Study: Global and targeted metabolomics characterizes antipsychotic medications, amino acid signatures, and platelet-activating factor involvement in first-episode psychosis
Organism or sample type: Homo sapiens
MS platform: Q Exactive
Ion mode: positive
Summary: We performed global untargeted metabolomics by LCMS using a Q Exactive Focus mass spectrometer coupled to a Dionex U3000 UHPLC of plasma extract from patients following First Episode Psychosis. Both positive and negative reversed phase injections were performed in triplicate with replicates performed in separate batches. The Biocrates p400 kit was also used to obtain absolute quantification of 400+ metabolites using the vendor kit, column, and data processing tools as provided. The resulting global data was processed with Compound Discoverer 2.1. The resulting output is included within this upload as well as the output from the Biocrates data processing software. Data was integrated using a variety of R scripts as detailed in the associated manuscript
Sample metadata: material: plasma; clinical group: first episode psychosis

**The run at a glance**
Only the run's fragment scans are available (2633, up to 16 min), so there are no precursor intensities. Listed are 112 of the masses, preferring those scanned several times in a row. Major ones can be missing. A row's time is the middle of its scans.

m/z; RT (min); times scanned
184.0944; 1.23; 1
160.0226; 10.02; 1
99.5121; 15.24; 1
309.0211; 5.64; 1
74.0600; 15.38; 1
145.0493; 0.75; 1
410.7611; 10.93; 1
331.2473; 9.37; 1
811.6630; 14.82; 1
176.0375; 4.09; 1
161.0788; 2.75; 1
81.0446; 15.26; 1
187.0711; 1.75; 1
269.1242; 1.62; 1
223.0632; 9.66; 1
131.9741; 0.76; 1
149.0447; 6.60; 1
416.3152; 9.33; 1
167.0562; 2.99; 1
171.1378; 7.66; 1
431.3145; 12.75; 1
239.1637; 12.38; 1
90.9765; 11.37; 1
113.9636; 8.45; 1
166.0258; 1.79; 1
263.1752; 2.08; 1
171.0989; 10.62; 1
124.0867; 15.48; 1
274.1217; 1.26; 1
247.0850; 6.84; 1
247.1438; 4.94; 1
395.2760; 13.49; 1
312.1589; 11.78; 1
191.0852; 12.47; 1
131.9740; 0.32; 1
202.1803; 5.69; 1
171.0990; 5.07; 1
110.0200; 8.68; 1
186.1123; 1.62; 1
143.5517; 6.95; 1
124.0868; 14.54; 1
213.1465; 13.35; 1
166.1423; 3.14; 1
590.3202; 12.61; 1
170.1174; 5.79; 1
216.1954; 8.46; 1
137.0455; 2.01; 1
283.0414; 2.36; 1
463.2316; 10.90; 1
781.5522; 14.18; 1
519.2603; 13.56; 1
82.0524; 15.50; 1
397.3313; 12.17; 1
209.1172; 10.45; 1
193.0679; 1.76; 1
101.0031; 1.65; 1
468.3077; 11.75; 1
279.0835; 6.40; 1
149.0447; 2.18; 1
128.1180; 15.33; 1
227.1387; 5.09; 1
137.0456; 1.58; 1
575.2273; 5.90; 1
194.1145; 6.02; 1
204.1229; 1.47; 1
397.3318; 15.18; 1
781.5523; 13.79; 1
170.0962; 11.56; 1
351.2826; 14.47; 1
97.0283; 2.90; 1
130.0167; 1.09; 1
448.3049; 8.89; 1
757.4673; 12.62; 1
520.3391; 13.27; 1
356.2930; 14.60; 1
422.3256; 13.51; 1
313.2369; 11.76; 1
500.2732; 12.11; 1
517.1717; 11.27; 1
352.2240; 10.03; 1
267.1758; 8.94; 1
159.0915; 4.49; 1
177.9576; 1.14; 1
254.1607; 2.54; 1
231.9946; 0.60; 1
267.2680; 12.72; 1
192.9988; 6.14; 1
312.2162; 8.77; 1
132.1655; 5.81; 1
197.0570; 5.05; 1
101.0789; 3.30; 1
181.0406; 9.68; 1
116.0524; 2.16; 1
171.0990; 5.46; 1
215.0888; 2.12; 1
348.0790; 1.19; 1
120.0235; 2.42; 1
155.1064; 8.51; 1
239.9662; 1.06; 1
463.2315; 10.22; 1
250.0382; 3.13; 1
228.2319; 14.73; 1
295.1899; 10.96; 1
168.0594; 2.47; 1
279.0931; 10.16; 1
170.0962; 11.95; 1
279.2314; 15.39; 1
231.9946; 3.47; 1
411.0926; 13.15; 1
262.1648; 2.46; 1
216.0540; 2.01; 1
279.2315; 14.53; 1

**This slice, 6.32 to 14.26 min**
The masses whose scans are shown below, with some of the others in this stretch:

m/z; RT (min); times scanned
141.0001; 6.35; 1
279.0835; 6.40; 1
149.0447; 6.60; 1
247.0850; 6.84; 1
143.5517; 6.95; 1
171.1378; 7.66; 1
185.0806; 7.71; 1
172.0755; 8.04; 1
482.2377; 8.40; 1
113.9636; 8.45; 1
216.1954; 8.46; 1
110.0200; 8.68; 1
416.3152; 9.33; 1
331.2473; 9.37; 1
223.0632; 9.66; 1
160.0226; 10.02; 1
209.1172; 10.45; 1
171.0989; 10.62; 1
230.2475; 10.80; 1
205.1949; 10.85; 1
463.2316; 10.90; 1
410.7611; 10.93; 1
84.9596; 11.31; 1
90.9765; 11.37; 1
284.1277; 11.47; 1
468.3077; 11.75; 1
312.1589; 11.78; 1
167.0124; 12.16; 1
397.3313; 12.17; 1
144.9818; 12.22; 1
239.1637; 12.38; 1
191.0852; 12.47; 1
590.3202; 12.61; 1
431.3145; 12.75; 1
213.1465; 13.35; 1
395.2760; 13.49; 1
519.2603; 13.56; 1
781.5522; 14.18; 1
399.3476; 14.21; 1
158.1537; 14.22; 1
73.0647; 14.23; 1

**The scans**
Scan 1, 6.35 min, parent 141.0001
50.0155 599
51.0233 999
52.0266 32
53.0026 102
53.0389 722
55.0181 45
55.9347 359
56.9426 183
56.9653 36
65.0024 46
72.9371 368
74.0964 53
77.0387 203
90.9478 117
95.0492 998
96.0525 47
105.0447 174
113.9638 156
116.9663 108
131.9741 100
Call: Ion formula C6H5O2S+; adduct and structure open. Confidence 1.00. Likely class: Benzene and substituted derivatives. Possibly formed in the source.
Peak assignments:
- m/z 50.0155 C4H2+•
- m/z 51.0233 C4H3+
- m/z 53.0026 C3HO+
- m/z 53.0389 C4H5+
- m/z 55.0181 C3H3O+
- m/z 65.0024 C4HO+
- m/z 77.0387 C6H5+

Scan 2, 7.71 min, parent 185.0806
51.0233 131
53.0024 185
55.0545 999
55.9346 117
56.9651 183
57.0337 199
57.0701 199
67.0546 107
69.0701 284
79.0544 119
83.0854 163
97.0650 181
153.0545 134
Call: Ion C9H13O4+, likely [M+H]+ of C9H12O4; structure open. Confidence 0.80.
Peak assignments:
- m/z 51.0233 C4H3+
- m/z 53.0024 C3HO+
- m/z 55.0545 C4H7+
- m/z 57.0337 C3H5O+
- m/z 57.0701 C4H9+
- m/z 67.0546 C5H7+
- m/z 69.0701 C5H9+
- m/z 79.0544 C6H7+
- m/z 83.0854 C6H11+
- m/z 97.0650 C6H9O+
- m/z 153.0545 C8H9O3+

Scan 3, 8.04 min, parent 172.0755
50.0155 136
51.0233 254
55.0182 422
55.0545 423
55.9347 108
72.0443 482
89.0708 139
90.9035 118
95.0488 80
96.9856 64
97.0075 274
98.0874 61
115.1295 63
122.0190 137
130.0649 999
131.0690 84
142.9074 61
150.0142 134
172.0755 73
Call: Ion formula C11H10NO+; adduct and structure open. Confidence 1.00.
Peak assignments:
- m/z 50.0155 C4H2+•
- m/z 51.0233 C4H3+
- m/z 55.0182 C3H3O+
- m/z 72.0443 C3H6NO+
- m/z 95.0488 C6H7O+
- m/z 130.0649 C9H8N+
- m/z 172.0755 C11H10NO+ (precursor)
Chance of each structure for C11H11NO2 [M+H-H2O]+:
- Indole-3-propionic acid, O=C(O)CCc1c[nH]c2ccccc12 22%
- not listed 78%

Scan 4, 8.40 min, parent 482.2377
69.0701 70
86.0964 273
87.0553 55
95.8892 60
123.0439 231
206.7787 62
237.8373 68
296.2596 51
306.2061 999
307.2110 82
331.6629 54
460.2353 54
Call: Tentative composition C24H36NO9+. Confidence 0.63.
Peak assignments:
- m/z 69.0701 C5H9+
- m/z 86.0964 C5H12N+
- m/z 123.0439 C7H7O2+
- m/z 306.2061 C18H28NO3+

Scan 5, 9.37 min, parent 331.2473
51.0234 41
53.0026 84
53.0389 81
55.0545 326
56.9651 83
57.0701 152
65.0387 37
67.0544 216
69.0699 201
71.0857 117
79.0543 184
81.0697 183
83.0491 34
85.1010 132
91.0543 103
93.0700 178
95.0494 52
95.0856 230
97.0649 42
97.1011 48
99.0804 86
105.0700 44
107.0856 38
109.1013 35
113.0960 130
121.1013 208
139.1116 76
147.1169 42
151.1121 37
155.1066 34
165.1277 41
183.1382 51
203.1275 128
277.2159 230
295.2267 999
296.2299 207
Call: Level 3: related to FA 18:1;O2, with +O (+15.9949 Da). That gives C18H34O5 ([M+H]+). Treat the relationship as a lead only.
Peak assignments:
- m/z 55.0545 C4H7+
- m/z 57.0701 C4H9+
- m/z 67.0544 C5H7+
- m/z 69.0699 C5H9+
- m/z 71.0857 C5H11+
- m/z 79.0543 C6H7+
- m/z 81.0697 C6H9+
- m/z 83.0491 C5H7O+
- m/z 85.1010 C6H13+
- m/z 91.0543 C7H7+
- m/z 93.0700 C7H9+
- m/z 95.0494 C6H7O+
- m/z 95.0856 C7H11+
- m/z 97.0649 C6H9O+
- m/z 97.1011 C7H13+
- m/z 99.0804 C6H11O+
- m/z 107.0856 C8H11+
- m/z 109.1013 C8H13+
- m/z 113.0960 C7H13O+
- m/z 121.1013 C9H13+
- m/z 139.1116 C9H15O+
- m/z 147.1169 C11H15+
- m/z 151.1121 C10H15O+
- m/z 165.1277 C11H17O+
- m/z 183.1382 C11H19O2+
- m/z 203.1275 C10H19O4+
- m/z 277.2159 C18H29O2+
- m/z 295.2267 C18H31O3+

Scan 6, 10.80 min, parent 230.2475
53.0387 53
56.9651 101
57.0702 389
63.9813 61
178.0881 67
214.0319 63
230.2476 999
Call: Ion formula C14H32NO+; adduct and structure open. Confidence 0.96.
Peak assignments:
- m/z 53.0387 C4H5+
- m/z 57.0702 C4H9+
- m/z 230.2476 C14H32NO+ (precursor)

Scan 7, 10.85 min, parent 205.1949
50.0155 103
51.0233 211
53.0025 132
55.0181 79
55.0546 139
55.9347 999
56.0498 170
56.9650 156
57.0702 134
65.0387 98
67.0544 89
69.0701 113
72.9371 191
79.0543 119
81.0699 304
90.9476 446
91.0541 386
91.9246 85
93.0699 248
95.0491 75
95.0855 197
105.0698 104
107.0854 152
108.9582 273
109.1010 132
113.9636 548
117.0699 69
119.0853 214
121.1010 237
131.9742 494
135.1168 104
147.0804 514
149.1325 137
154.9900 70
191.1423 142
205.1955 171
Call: Ion formula C15H25+; adduct and structure open. Some main peaks are unassigned, so the spectrum may be mixed.

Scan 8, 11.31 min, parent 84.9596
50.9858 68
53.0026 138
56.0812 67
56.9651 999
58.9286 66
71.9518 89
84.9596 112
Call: Likely inorganic or metal-containing ion. Confidence 0.80.

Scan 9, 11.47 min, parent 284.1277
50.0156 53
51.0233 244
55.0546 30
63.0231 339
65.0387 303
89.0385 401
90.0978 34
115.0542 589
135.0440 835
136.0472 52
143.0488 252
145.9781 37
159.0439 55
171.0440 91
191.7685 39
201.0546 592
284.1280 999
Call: Ion formula C17H18NO3+; adduct and structure open. Confidence 0.99. Likely class: Benzodioxoles.
Peak assignments:
- m/z 51.0233 C4H3+
- m/z 63.0231 C5H3+
- m/z 65.0387 C5H5+
- m/z 89.0385 C7H5+
- m/z 115.0542 C9H7+
- m/z 135.0440 C8H7O2+
- m/z 143.0488 C10H7O+
- m/z 159.0439 C10H7O2+
- m/z 171.0440 C11H7O2+
- m/z 201.0546 C12H9O3+
- m/z 284.1280 C17H18NO3+ (precursor)

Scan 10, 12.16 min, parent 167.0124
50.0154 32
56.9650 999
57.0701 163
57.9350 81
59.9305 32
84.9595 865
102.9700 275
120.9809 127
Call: Likely inorganic or metal-containing ion. Confidence 0.80.

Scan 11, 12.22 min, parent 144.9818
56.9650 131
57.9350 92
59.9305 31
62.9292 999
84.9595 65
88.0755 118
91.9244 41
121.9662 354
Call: Likely inorganic or metal-containing ion. Confidence 0.80.

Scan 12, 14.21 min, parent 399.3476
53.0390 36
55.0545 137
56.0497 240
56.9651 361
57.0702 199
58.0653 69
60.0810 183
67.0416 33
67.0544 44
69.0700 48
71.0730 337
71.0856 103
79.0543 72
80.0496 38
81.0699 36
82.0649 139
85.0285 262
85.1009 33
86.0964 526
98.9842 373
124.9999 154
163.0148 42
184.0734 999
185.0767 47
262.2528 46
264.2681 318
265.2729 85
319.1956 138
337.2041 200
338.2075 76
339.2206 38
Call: Small ions: 86.0964 C5H12N+, 85.0285 C4H5O2+, 82.0649 C5H8N+, 79.0543 C6H7+, 71.0856 C5H11+, 60.0810 C3H10N+, 58.0653 C3H8N+, 57.0702 C4H9+, 56.0497 C3H6N+, 55.0545 C4H7+. No confident formula. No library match.

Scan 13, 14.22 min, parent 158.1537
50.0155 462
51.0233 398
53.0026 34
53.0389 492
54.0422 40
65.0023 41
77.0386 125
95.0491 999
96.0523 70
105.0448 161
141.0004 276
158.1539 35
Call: No confident formula. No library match.

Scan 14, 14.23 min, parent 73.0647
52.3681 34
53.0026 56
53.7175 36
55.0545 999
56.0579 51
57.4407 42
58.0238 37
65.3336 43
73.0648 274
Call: Ion C4H9O+, likely [M+H]+ of C4H8O; structure open. Confidence 0.96.
Peak assignments:
- m/z 55.0545 C4H7+
- m/z 73.0648 C4H9O+ (precursor)
Chance of each structure for C4H8O [M+H]+:
- 2-methylpropanal, CC(C)C=O 11%
- Butanone, CCC(C)=O 9%
- 3-Buten-1-ol, C=CCCO 7%
- Cyclobutanol, OC1CCC1 5%
- Tetrahydrofuran, C1CCOC1 4%
- not listed 64%

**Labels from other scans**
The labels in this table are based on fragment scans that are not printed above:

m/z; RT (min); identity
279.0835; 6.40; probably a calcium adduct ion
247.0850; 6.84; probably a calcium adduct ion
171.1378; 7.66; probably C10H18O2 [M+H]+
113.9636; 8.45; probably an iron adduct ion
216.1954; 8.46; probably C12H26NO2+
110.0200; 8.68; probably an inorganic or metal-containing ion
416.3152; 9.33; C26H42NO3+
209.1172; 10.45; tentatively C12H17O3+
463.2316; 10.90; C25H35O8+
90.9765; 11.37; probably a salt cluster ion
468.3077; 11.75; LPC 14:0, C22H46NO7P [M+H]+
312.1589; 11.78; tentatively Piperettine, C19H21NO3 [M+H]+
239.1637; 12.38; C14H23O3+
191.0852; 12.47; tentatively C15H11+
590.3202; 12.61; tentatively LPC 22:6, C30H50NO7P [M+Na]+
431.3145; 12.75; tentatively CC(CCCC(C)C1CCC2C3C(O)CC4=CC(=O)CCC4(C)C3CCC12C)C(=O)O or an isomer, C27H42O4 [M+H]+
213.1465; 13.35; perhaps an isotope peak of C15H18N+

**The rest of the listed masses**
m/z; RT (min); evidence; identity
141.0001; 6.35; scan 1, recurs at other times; C6H5O2S+ (perhaps background, or a peak's tail)
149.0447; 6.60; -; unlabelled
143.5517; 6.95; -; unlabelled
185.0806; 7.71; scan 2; probably C9H12O4 [M+H]+
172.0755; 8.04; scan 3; C11H10NO+
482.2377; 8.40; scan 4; tentatively C24H36NO9+
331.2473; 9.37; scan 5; probably C18H34O5 [M+H]+
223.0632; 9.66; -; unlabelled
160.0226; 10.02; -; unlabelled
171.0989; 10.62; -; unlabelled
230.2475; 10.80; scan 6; C14H32NO+
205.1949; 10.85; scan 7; probably C15H25+ (the spectrum may be mixed)
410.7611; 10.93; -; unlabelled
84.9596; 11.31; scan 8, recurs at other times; probably an inorganic or metal-containing ion (perhaps background, or a peak's tail)
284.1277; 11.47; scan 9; C17H18NO3+
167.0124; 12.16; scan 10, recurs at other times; probably an inorganic or metal-containing ion (perhaps background, or a peak's tail)
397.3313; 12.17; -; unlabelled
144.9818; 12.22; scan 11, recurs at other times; probably an inorganic or metal-containing ion (perhaps background, or a peak's tail)
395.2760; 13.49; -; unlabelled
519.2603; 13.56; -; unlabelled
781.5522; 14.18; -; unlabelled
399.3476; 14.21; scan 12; unlabelled
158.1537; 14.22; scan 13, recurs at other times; unlabelled (perhaps background, or a peak's tail)
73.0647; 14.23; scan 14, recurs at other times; probably C4H8O [M+H]+ (perhaps background, or a peak's tail)